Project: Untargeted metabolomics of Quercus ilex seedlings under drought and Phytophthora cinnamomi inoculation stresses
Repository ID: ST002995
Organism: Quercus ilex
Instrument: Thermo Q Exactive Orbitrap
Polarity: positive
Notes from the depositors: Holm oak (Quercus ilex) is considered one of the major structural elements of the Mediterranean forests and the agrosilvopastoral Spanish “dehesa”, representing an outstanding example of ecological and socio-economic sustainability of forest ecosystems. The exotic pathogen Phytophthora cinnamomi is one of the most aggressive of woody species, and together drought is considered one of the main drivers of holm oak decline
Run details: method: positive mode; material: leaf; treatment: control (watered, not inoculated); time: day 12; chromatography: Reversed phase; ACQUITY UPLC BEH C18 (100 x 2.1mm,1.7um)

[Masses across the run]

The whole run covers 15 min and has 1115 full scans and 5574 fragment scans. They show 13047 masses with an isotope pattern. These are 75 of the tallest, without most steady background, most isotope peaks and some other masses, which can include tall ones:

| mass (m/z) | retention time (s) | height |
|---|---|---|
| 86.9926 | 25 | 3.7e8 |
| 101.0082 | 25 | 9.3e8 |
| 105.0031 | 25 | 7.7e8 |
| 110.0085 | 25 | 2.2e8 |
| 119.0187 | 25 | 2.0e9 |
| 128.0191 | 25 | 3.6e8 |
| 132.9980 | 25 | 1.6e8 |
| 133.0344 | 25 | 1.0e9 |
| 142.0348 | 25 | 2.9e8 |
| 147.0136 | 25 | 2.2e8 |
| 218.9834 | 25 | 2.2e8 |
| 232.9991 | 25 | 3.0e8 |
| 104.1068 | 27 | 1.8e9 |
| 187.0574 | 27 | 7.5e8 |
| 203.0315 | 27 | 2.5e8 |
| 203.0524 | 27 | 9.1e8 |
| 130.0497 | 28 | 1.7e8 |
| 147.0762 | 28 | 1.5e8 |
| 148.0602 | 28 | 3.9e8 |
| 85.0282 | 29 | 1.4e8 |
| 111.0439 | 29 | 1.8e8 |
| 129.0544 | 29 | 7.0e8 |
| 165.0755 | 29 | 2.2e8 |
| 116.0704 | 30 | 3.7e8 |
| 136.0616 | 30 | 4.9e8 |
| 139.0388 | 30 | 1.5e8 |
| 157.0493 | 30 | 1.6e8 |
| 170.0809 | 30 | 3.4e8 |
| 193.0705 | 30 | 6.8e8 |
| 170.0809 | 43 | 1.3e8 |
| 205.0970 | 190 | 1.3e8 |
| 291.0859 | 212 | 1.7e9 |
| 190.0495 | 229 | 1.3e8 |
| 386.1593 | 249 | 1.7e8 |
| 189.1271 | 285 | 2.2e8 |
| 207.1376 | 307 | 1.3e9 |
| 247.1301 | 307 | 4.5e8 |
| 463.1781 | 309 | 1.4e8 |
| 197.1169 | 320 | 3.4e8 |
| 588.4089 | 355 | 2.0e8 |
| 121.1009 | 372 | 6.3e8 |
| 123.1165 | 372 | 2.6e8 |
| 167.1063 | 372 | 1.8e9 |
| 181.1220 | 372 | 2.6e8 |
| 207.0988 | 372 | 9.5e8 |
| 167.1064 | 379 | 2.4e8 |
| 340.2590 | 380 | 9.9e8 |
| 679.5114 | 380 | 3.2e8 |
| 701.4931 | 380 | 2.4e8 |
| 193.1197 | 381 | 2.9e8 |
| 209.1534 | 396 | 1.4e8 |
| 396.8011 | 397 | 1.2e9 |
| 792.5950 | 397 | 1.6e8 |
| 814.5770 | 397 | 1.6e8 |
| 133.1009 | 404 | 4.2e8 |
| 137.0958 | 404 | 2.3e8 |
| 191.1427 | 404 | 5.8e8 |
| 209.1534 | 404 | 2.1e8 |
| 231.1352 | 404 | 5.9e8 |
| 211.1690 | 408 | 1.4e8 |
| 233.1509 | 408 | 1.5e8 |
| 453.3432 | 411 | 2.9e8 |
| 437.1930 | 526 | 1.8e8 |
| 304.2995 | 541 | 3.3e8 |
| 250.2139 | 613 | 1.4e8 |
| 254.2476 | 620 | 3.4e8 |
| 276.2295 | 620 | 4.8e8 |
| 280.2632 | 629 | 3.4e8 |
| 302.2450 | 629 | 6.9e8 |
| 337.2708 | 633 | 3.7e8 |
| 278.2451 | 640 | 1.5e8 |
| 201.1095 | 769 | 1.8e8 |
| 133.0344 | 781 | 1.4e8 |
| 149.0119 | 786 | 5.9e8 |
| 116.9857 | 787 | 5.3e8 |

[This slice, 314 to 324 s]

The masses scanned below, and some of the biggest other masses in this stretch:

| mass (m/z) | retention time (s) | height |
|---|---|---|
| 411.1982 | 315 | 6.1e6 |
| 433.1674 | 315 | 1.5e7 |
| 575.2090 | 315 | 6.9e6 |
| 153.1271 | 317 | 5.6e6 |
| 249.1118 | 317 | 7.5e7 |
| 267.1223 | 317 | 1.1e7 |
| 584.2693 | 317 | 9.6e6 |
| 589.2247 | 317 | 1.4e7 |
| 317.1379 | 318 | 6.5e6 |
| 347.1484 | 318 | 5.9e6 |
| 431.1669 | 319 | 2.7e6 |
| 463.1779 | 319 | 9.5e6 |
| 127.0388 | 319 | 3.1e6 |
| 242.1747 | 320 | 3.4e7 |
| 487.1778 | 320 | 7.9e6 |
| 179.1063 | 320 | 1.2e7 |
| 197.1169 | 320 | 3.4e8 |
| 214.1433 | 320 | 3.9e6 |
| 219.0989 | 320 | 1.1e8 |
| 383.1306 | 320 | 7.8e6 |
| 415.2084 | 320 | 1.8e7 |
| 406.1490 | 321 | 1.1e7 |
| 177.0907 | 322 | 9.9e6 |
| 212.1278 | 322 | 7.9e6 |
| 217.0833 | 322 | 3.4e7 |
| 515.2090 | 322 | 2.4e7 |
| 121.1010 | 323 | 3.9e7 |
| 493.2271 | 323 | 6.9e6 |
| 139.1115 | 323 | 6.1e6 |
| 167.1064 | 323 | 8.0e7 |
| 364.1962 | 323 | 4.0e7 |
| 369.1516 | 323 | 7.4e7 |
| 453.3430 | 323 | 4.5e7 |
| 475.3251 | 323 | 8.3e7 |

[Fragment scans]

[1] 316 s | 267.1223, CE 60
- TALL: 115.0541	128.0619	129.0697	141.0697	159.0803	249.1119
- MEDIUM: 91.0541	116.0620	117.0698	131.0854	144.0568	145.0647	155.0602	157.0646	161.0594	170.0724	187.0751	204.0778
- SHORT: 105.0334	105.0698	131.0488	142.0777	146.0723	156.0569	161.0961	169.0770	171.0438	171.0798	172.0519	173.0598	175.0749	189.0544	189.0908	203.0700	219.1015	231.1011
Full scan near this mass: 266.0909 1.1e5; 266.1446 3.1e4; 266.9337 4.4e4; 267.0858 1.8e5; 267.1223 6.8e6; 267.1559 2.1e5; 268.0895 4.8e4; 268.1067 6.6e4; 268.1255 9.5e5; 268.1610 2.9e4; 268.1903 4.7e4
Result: C14H19O5+; most likely C14H18O5 as [M+H]+. No structure assigned. (p = 0.96).
Assigned peaks: m/z 91.0541 C7H7+ (C7H12O5 lost); m/z 105.0334 C7H5O+ (C7H14O4 lost); m/z 105.0698 C8H9+ (C6H10O5 lost); m/z 115.0541 C9H7+ (C5H12O5 lost); m/z 116.0620 C9H8+•; m/z 117.0698 C9H9+ (C5H10O5 lost); m/z 128.0619 C10H8+•; m/z 129.0697 C10H9+ (C4H10O5 lost); m/z 131.0488 C9H7O+ (C5H12O4 lost); m/z 131.0854 C10H11+ (C4H8O5 lost); m/z 141.0697 C11H9+; m/z 144.0568 C10H8O+•; m/z 145.0647 C10H9O+ (C4H10O4 lost); m/z 157.0646 C11H9O+; m/z 159.0803 C11H11O+ (C3H8O4 lost); m/z 161.0594 C10H9O2+ (C4H10O3 lost); m/z 161.0961 C11H13O+ (C3H6O4 lost); m/z 170.0724 C12H10O+•; m/z 171.0438 C11H7O2+; m/z 171.0798 C12H11O+; m/z 173.0598 C11H9O2+; m/z 175.0749 C11H11O2+ (C3H8O3 lost); m/z 187.0751 C12H11O2+; m/z 189.0544 C11H9O3+; m/z 189.0908 C12H13O2+ (C2H6O3 lost); m/z 203.0700 C12H11O3+; m/z 204.0778 C12H12O3+•; m/z 219.1015 C13H15O3+ (CH4O2 lost); m/z 231.1011 C14H15O3+ (2 H2O lost); m/z 249.1119 C14H17O4+ (H2O lost)

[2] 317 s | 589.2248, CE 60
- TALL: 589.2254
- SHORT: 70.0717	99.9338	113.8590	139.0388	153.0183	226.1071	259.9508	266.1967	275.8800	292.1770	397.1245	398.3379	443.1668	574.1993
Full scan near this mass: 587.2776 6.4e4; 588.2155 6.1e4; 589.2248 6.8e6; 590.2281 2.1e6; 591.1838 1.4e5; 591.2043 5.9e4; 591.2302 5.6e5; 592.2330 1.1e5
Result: C28H38NaO12+; most likely C28H38O12 as [M+Na]+. No structure assigned. (p = 0.96).
Assigned peaks: m/z 139.0388 C7H7O3+; m/z 153.0183 C7H5O4+; m/z 397.1245 C20H22NaO7+ (C8H16O5 lost); m/z 443.1668 C22H28NaO8+ (C6H10O4 lost); m/z 589.2254 C28H38NaO12+ precursor

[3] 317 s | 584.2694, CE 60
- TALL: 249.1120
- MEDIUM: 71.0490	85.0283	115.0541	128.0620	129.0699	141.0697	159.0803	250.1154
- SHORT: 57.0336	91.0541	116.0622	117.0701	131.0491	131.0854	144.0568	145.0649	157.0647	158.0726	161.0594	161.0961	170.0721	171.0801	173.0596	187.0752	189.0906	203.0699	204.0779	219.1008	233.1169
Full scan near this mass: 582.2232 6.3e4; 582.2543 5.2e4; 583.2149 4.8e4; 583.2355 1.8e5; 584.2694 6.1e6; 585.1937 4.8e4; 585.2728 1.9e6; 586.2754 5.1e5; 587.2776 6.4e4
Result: Comes out with scan 2, and the two masses fit one molecule, C28H38O12, as [M+Na]+ there and [M+NH4]+ here. [M+NH4]+ of C28H38O12; a weak lead is COc1cc(C2c3c(cc(OC)c(O)c3OC)CC(CO)C2COC2OC(C)C(O)C(O)C2O)cc(OC)c1O or something close to it. (p = 0.52).
Assigned peaks: m/z 71.0490 C4H7O+; m/z 85.0283 C4H5O2+; m/z 91.0541 C7H7+; m/z 115.0541 C9H7+; m/z 128.0620 C10H8+•; m/z 129.0699 C10H9+; m/z 131.0854 C10H11+; m/z 141.0697 C11H9+; m/z 145.0649 C10H9O+; m/z 157.0647 C11H9O+; m/z 159.0803 C11H11O+; m/z 187.0752 C12H11O2+; m/z 233.1169 C14H17O3+; m/z 249.1120 C14H17O4+
Ranked candidates for C28H38O12 [M+NH4]+: COc1cc(C2c3c(cc(OC)c(O)c3OC)CC(CO)C2COC2OC(C)C(O)C(O)C2O)cc(OC)c1O, p=0.14; COc1cc(C2c3c(cc(OC)c(O)c3OC)CC(COC3OC(C)C(O)C(O)C3O)C2CO)cc(OC)c1O, p=0.10; something else, p=0.76

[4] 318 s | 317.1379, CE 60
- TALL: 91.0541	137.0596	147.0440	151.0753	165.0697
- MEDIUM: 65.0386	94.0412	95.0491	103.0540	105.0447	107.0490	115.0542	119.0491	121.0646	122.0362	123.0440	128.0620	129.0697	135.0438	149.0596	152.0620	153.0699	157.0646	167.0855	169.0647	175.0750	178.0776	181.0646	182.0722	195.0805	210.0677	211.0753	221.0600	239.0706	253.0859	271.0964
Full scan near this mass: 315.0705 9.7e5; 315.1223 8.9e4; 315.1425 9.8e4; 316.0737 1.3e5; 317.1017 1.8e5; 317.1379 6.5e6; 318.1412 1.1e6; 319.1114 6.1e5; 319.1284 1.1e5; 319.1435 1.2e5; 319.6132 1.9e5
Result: Ion formula C18H21O5+; adduct and structure open. (p = 1.00).
Assigned peaks: m/z 65.0386 C5H5+; m/z 91.0541 C7H7+; m/z 94.0412 C6H6O+•; m/z 95.0491 C6H7O+; m/z 103.0540 C8H7+; m/z 107.0490 C7H7O+; m/z 115.0542 C9H7+; m/z 119.0491 C8H7O+ (C10H14O4 lost); m/z 121.0646 C8H9O+ (C10H12O4 lost); m/z 122.0362 C7H6O2+•; m/z 123.0440 C7H7O2+ (C11H14O3 lost); m/z 128.0620 C10H8+•; m/z 129.0697 C10H9+ (C8H12O5 lost); m/z 135.0438 C8H7O2+ (C10H14O3 lost); m/z 137.0596 C8H9O2+ (C10H12O3 lost); m/z 147.0440 C9H7O2+ (C9H14O3 lost); m/z 149.0596 C9H9O2+ (C9H12O3 lost); m/z 151.0753 C9H11O2+ (C9H10O3 lost); m/z 152.0620 C12H8+•; m/z 153.0699 C12H9+ (C6H12O5 lost); m/z 157.0646 C11H9O+ (C7H12O4 lost); m/z 165.0697 C13H9+ (C5H12O5 lost); m/z 167.0855 C13H11+ (C5H10O5 lost); m/z 169.0647 C12H9O+ (C6H12O4 lost); m/z 175.0750 C11H11O2+ (C7H10O3 lost); m/z 178.0776 C14H10+•; m/z 181.0646 C13H9O+ (C5H12O4 lost); m/z 182.0722 C13H10O+•; m/z 195.0805 C14H11O+ (C4H10O4 lost); m/z 210.0677 C14H10O2+•; m/z 211.0753 C14H11O2+ (C4H10O3 lost); m/z 221.0600 C15H9O2+; m/z 239.0706 C15H11O3+; m/z 253.0859 C16H13O3+; m/z 271.0964 C16H15O4+ (C2H6O lost)

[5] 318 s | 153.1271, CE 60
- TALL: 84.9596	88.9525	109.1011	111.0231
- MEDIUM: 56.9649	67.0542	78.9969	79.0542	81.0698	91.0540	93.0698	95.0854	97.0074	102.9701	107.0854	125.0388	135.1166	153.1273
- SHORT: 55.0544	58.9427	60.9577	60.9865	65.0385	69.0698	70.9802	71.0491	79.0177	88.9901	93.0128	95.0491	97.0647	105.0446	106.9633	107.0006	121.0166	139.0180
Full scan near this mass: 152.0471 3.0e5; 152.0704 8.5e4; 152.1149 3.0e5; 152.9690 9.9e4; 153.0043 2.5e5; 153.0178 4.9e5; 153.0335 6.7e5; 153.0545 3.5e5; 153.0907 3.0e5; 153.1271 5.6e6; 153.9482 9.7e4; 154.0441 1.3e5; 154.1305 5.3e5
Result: C10H17O+; most likely C10H16O as [M+H]+. No structure assigned. Some main peaks are unassigned, so the spectrum may be mixed.

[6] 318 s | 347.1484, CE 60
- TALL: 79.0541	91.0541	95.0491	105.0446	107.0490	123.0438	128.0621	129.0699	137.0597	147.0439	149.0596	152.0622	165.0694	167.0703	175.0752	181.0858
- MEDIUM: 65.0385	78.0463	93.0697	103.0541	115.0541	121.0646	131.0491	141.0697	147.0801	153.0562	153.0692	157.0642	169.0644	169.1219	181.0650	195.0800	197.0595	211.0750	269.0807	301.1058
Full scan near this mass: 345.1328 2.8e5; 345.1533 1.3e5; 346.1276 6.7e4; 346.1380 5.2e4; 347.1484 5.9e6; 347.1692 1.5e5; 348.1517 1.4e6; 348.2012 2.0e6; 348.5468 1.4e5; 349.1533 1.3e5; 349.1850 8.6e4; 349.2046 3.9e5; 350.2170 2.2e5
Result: C19H23O6+; most likely C19H22O6 as [M+H]+. No structure assigned. (p = 0.95).
Assigned peaks: m/z 65.0385 C5H5+; m/z 78.0463 C6H6+•; m/z 79.0541 C6H7+; m/z 91.0541 C7H7+; m/z 93.0697 C7H9+; m/z 95.0491 C6H7O+; m/z 103.0541 C8H7+; m/z 107.0490 C7H7O+; m/z 115.0541 C9H7+; m/z 121.0646 C8H9O+; m/z 123.0438 C7H7O2+; m/z 128.0621 C10H8+•; m/z 129.0699 C10H9+; m/z 131.0491 C9H7O+; m/z 137.0597 C8H9O2+; m/z 141.0697 C11H9+; m/z 147.0439 C9H7O2+; m/z 147.0801 C10H11O+; m/z 149.0596 C9H9O2+ (C10H14O4 lost); m/z 152.0622 C12H8+•; m/z 153.0692 C12H9+ (C7H14O6 lost); m/z 157.0642 C11H9O+ (C8H14O5 lost); m/z 165.0694 C13H9+ (C6H14O6 lost); m/z 167.0703 C9H11O3+ (C10H12O3 lost); m/z 169.0644 C12H9O+ (C7H14O5 lost); m/z 169.1219 C10H17O2+ (C9H6O4 lost); m/z 175.0752 C11H11O2+ (C8H12O4 lost); m/z 181.0650 C13H9O+ (C6H14O5 lost); m/z 181.0858 C10H13O3+ (C9H10O3 lost); m/z 195.0800 C14H11O+ (C5H12O5 lost); m/z 197.0595 C13H9O2+ (C6H14O4 lost); m/z 211.0750 C14H11O2+ (C5H12O4 lost); m/z 269.0807 C16H13O4+; m/z 301.1058 C17H17O5+ (C2H6O lost)
Ranked candidates for C19H22O6 [M+H]+: Cedrusin, COc1cc(C2Oc3c(O)cc(CCCO)cc3C2CO)ccc1O, p=0.14; COc1cc(C2Oc3cc(CCCO)ccc3OC2CO)ccc1O, p=0.10; something else, p=0.76

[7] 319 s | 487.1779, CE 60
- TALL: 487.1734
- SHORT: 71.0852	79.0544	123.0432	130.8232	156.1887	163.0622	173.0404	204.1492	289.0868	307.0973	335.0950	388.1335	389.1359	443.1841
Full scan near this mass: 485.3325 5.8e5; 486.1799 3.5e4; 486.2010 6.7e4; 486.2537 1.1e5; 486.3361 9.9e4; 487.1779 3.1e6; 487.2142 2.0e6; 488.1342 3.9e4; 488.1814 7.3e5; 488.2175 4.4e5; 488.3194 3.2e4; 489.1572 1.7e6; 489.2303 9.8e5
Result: Fragments with one fitting formula: 79.0544 C6H7+, 71.0852 C5H11+.

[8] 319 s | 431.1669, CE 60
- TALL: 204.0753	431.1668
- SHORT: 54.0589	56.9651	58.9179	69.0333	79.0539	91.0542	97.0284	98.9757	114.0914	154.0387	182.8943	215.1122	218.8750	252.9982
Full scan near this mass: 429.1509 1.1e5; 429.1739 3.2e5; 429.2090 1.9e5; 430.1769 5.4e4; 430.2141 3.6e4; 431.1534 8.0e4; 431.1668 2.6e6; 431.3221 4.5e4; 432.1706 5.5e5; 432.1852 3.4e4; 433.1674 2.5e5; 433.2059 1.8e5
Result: Tentative composition C21H28NaO8+. Another ion of the same compound would help confirm this. (p = 0.86).
Assigned peaks: m/z 69.0333 C4H5O+; m/z 79.0539 C6H7+; m/z 91.0542 C7H7+; m/z 97.0284 C5H5O2+; m/z 154.0387 C9H7NaO+•; m/z 204.0753 C10H13NaO3+•; m/z 431.1668 C21H28NaO8+ precursor

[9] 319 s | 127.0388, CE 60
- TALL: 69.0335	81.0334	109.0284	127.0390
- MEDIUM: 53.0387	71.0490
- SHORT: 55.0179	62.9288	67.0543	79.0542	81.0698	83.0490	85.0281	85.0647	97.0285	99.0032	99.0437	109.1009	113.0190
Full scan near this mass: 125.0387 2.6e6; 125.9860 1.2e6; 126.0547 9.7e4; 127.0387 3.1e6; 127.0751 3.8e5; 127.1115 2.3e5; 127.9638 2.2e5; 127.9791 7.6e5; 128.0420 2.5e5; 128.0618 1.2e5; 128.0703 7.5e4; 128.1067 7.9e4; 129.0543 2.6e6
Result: Level 3: related to the [M+H-H2O]+ ion of 3,4-dihydroxyphenylglycol, OCC(O)c1ccc(O)c(O)c1, with -C2H2 (-26.0157 Da). Ion formula C6H7O3+. The formula is firmer than the structure.
Assigned peaks: m/z 53.0387 C4H5+ (C2H2O3 lost); m/z 69.0335 C4H5O+ (C2H2O2 lost); m/z 71.0490 C4H7O+ (C2O2 lost); m/z 81.0334 C5H5O+ (CH2O2 lost); m/z 83.0490 C5H7O+ (CO2 lost); m/z 85.0281 C4H5O2+ (C2H2O lost); m/z 97.0285 C5H5O2+ (CH2O lost); m/z 99.0437 C5H7O2+ (CO lost); m/z 109.0284 C6H5O2+ (H2O lost); m/z 127.0390 C6H7O3+ precursor

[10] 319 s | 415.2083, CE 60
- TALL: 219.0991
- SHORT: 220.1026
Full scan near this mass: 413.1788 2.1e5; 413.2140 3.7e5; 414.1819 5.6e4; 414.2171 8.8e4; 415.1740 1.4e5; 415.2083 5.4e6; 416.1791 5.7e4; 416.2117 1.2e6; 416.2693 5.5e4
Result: Ion formula C22H32NaO6+; adduct and structure open. (p = 0.98).
Assigned peaks: m/z 219.0991 C11H16NaO3+ (C11H16O3 lost)

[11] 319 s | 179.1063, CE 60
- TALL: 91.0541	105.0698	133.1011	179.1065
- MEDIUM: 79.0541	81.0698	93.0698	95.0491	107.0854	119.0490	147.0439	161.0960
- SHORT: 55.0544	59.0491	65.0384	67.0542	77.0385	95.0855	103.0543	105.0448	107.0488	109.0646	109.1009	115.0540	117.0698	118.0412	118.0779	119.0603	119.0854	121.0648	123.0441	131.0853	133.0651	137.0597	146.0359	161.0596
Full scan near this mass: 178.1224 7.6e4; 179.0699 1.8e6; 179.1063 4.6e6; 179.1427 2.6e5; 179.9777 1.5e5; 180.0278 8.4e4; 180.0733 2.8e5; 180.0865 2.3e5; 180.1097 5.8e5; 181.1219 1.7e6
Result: Ion formula C11H15O2+; adduct and structure open. (p = 1.00).
Assigned peaks: m/z 55.0544 C4H7+ (C7H8O2 lost); m/z 59.0491 C3H7O+ (C8H8O lost); m/z 65.0384 C5H5+ (C6H10O2 lost); m/z 67.0542 C5H7+ (C6H8O2 lost); m/z 77.0385 C6H5+ (C5H10O2 lost); m/z 79.0541 C6H7+ (C5H8O2 lost); m/z 81.0698 C6H9+ (C5H6O2 lost); m/z 91.0541 C7H7+ (C4H8O2 lost); m/z 93.0698 C7H9+ (C4H6O2 lost); m/z 95.0491 C6H7O+ (C5H8O lost); m/z 95.0855 C7H11+ (C4H4O2 lost); m/z 103.0543 C8H7+ (C3H8O2 lost); m/z 105.0698 C8H9+ (C3H6O2 lost); m/z 107.0488 C7H7O+ (C4H8O lost); m/z 107.0854 C8H11+ (C3H4O2 lost); m/z 109.0646 C7H9O+ (C4H6O lost); m/z 109.1009 C8H13+ (C3H2O2 lost); m/z 115.0540 C9H7+; m/z 117.0698 C9H9+ (C2H6O2 lost); m/z 119.0490 C8H7O+ (C3H8O lost); m/z 119.0854 C9H11+ (C2H4O2 lost); m/z 121.0648 C8H9O+ (C3H6O lost); m/z 123.0441 C7H7O2+ (C4H8 lost); m/z 131.0853 C10H11+ (CH4O2 lost); m/z 133.0651 C9H9O+ (C2H6O lost); m/z 133.1011 C10H13+ (CH2O2 lost); m/z 137.0597 C8H9O2+ (C3H6 lost); m/z 161.0960 C11H13O+ (H2O lost); m/z 179.1065 C11H15O2+ precursor

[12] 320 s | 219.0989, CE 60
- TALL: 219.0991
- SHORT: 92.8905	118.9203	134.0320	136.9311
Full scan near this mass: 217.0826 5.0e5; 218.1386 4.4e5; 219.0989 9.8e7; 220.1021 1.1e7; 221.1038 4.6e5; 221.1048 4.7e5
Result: Ion formula C11H16NaO3+; adduct and structure open. Another ion of the same compound would help confirm this.

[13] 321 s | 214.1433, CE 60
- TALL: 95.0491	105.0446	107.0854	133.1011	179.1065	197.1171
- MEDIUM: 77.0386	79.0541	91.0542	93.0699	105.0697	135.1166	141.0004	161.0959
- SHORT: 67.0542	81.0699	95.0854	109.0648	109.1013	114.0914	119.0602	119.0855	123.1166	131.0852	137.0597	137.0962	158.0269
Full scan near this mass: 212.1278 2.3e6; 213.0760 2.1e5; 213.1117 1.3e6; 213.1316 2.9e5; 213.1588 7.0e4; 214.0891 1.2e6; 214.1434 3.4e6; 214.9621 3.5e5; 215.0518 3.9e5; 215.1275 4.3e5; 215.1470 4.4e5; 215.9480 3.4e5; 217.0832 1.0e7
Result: Appears at about the same time as scan 12, and the two masses fit one molecule, C11H16O3, as [M+Na]+ there and [M+NH4]+ here. The ion is then C11H20NO3+.
Assigned peaks: m/z 67.0542 C5H7+ (C6H13NO3 lost); m/z 77.0386 C6H5+; m/z 79.0541 C6H7+ (C5H13NO3 lost); m/z 81.0699 C6H9+ (C5H11NO3 lost); m/z 91.0542 C7H7+; m/z 93.0699 C7H9+ (C4H11NO3 lost); m/z 95.0491 C6H7O+ (C5H13NO2 lost); m/z 105.0697 C8H9+; m/z 107.0854 C8H11+ (C3H9NO3 lost); m/z 109.0648 C7H9O+ (C4H11NO2 lost); m/z 109.1013 C8H13+ (C3H7NO3 lost); m/z 119.0855 C9H11+; m/z 133.1011 C10H13+; m/z 135.1166 C10H15+ (CH5NO3 lost); m/z 137.0597 C8H9O2+; m/z 161.0959 C11H13O+ (2 H2O + NH3 lost); m/z 179.1065 C11H15O2+ (H2O + NH3 lost); m/z 197.1171 C11H17O3+ (NH3 lost)
Ranked candidates for C11H16O3 [M+NH4]+: Loliolide, CC1(C)CC(O)CC2(C)OC(=O)C=C12, p=0.46; 8-hydroxy-5,5-dimethyl-4-oxatricyclo[5.2.1.02,6]decan-3-one, CC1(C)OC(=O)C2C3CC(O)C(C3)C21, p=0.12; something else, p=0.42

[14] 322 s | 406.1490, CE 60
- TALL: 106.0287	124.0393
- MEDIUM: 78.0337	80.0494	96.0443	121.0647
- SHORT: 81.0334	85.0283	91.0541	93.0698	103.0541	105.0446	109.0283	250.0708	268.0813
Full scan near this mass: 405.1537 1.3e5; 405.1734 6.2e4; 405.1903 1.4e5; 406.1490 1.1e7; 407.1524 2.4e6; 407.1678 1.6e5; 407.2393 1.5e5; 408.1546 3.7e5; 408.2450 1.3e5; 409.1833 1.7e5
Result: Ion formula C20H24NO8+; adduct and structure open. (p = 0.96). Class: Organooxygen compounds.
Assigned peaks: m/z 78.0337 C5H4N+; m/z 80.0494 C5H6N+; m/z 81.0334 C5H5O+; m/z 91.0541 C7H7+; m/z 96.0443 C5H6NO+; m/z 103.0541 C8H7+; m/z 106.0287 C6H4NO+; m/z 109.0283 C6H5O2+; m/z 121.0647 C8H9O+; m/z 124.0393 C6H6NO2+; m/z 250.0708 C12H12NO5+ (C8H12O3 lost); m/z 268.0813 C12H14NO6+ (C8H10O2 lost)

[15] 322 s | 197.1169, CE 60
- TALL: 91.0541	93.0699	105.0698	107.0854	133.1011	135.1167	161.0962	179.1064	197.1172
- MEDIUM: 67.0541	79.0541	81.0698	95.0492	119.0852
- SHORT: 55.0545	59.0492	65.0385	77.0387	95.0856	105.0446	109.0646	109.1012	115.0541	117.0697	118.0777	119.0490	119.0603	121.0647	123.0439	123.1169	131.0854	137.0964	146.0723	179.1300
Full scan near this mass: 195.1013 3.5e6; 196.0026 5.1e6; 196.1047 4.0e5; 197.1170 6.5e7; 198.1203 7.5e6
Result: Elutes with scan 13, and together they fit one molecule, C11H16O3, as [M+NH4]+ there and [M+H]+ here. Loliolide, C11H16O3, [M+H]+, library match (level 2). SMILES CC1(C)CC(O)CC2(C)OC(=O)C=C12. Class: Organoheterocyclic compounds / Benzofurans.
Assigned peaks: m/z 77.0387 C6H5+ (C5H12O3 lost); m/z 79.0541 C6H7+ (C5H10O3 lost); m/z 81.0698 C6H9+ (C5H8O3 lost); m/z 91.0541 C7H7+ (C4H10O3 lost); m/z 93.0699 C7H9+ (C4H8O3 lost); m/z 95.0492 C6H7O+ (C5H10O2 lost); m/z 95.0856 C7H11+ (C4H6O3 lost); m/z 105.0698 C8H9+ (C3H8O3 lost); m/z 107.0854 C8H11+ (C3H6O3 lost); m/z 109.0646 C7H9O+ (C4H8O2 lost); m/z 109.1012 C8H13+ (C3H4O3 lost); m/z 115.0541 C9H7+; m/z 117.0697 C9H9+; m/z 119.0852 C9H11+ (C2H6O3 lost); m/z 121.0647 C8H9O+ (C3H8O2 lost); m/z 123.0439 C7H7O2+ (C4H10O lost); m/z 123.1169 C9H15+ (C2H2O3 lost); m/z 131.0854 C10H11+; m/z 133.1011 C10H13+ (CH2O2 + H2O lost); m/z 135.1167 C10H15+ (CH2O3 lost); m/z 137.0964 C9H13O+ (C2H4O2 lost); m/z 161.0962 C11H13O+ (2 H2O lost); m/z 179.1064 C11H15O2+ (H2O lost); m/z 197.1172 C11H17O3+ precursor

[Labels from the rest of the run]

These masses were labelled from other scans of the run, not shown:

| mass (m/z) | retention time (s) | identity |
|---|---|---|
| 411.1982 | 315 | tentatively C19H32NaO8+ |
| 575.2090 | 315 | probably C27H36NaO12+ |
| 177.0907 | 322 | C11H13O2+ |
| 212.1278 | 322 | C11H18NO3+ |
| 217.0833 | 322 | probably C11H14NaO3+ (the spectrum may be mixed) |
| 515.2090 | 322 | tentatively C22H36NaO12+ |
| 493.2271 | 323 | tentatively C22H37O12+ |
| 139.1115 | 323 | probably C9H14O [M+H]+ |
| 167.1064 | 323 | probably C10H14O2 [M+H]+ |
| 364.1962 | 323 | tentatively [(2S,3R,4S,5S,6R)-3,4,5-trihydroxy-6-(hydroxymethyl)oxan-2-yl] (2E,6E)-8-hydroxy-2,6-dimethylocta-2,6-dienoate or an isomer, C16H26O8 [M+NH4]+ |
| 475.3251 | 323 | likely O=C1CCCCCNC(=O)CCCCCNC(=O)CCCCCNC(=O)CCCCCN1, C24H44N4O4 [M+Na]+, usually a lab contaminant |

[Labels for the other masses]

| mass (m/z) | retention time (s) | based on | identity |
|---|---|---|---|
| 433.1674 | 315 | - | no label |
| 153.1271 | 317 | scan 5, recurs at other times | probably C10H16O [M+H]+ (the spectrum may be mixed) (perhaps background, or a peak's tail) |
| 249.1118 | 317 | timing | probably [M+H-H2O]+ of the molecule that gives 267.1223 (C14H18O5) |
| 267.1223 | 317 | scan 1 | probably C14H18O5 [M+H]+ |
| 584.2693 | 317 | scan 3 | tentatively COc1cc(C2c3c(cc(OC)c(O)c3OC)CC(CO)C2COC2OC(C)C(O)C(O)C2O)cc(OC)c1O or an isomer, C28H38O12 [M+NH4]+ |
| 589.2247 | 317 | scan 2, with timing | probably [M+Na]+ of the molecule that gives 584.2693 (C28H38O12) |
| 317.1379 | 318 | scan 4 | C18H21O5+ |
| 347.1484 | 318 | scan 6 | probably C19H22O6 [M+H]+ |
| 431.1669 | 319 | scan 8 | tentatively C21H28NaO8+ |
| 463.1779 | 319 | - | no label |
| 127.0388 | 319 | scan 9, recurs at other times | C6H7O3+ (perhaps background, or a peak's tail) |
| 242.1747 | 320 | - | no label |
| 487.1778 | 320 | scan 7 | no label |
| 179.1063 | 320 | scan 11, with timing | probably [M+H-H2O]+ of the molecule that gives 197.1169 (putatively Loliolide) |
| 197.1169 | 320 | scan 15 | putatively Loliolide, C11H16O3 [M+H]+ |
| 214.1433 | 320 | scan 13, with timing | probably [M+NH4]+ of the molecule that gives 197.1169 (putatively Loliolide) |
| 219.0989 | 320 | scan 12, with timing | probably [M+Na]+ of the molecule that gives 197.1169 (putatively Loliolide) |
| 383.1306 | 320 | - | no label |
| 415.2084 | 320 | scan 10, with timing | probably [2M+Na]+ of the molecule that gives 197.1169 (putatively Loliolide) |
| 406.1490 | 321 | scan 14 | C20H24NO8+ |
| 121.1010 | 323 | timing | probably [M+H-H2O]+ of the molecule that gives 139.1115 (C9H14O) |
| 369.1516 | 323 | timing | probably [M+Na]+ of the molecule that gives 364.1962 (C16H26O8) |
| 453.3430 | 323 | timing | probably [M+H]+ of the molecule that gives 475.3251 (likely O=C1CCCCCNC(=O)CCCCCNC(=O)CCCCCNC(=O)CCCCCN1), usually a lab contaminant |

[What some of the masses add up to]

- At 317 s, 2 masses probably come from one molecule, tentatively COc1cc(C2c3c(cc(OC)c(O)c3OC)CC(CO)C2COC2OC(C)C(O)C(O)C2O)cc(OC)c1O or an isomer (C28H38O12): 584.2693 [M+NH4]+ and 589.2247 [M+Na]+.
- At 317 s, 2 masses probably come from one molecule, C14H18O5: 267.1223 [M+H]+ and 249.1118 [M+H-H2O]+.
- At 320 s, 5 masses probably come from one molecule, putatively Loliolide (C11H16O3): 197.1169 [M+H]+, 219.0989 [M+Na]+, 214.1433 [M+NH4]+, 179.1063 [M+H-H2O]+ and 415.2084 [2M+Na]+.
- At 323 s, 2 masses probably come from one molecule, likely O=C1CCCCCNC(=O)CCCCCNC(=O)CCCCCNC(=O)CCCCCN1 (C24H44N4O4), usually a lab contaminant: 475.3251 [M+Na]+ and 453.3430 [M+H]+.
- At 323 s, 2 masses probably come from one molecule, tentatively [(2S,3R,4S,5S,6R)-3,4,5-trihydroxy-6-(hydroxymethyl)oxan-2-yl] (2E,6E)-8-hydroxy-2,6-dimethylocta-2,6-dienoate or an isomer (C16H26O8): 364.1962 [M+NH4]+ and 369.1516 [M+Na]+.
- At 323 s, 2 masses probably come from one molecule, C9H14O: 139.1115 [M+H]+ and 121.1010 [M+H-H2O]+.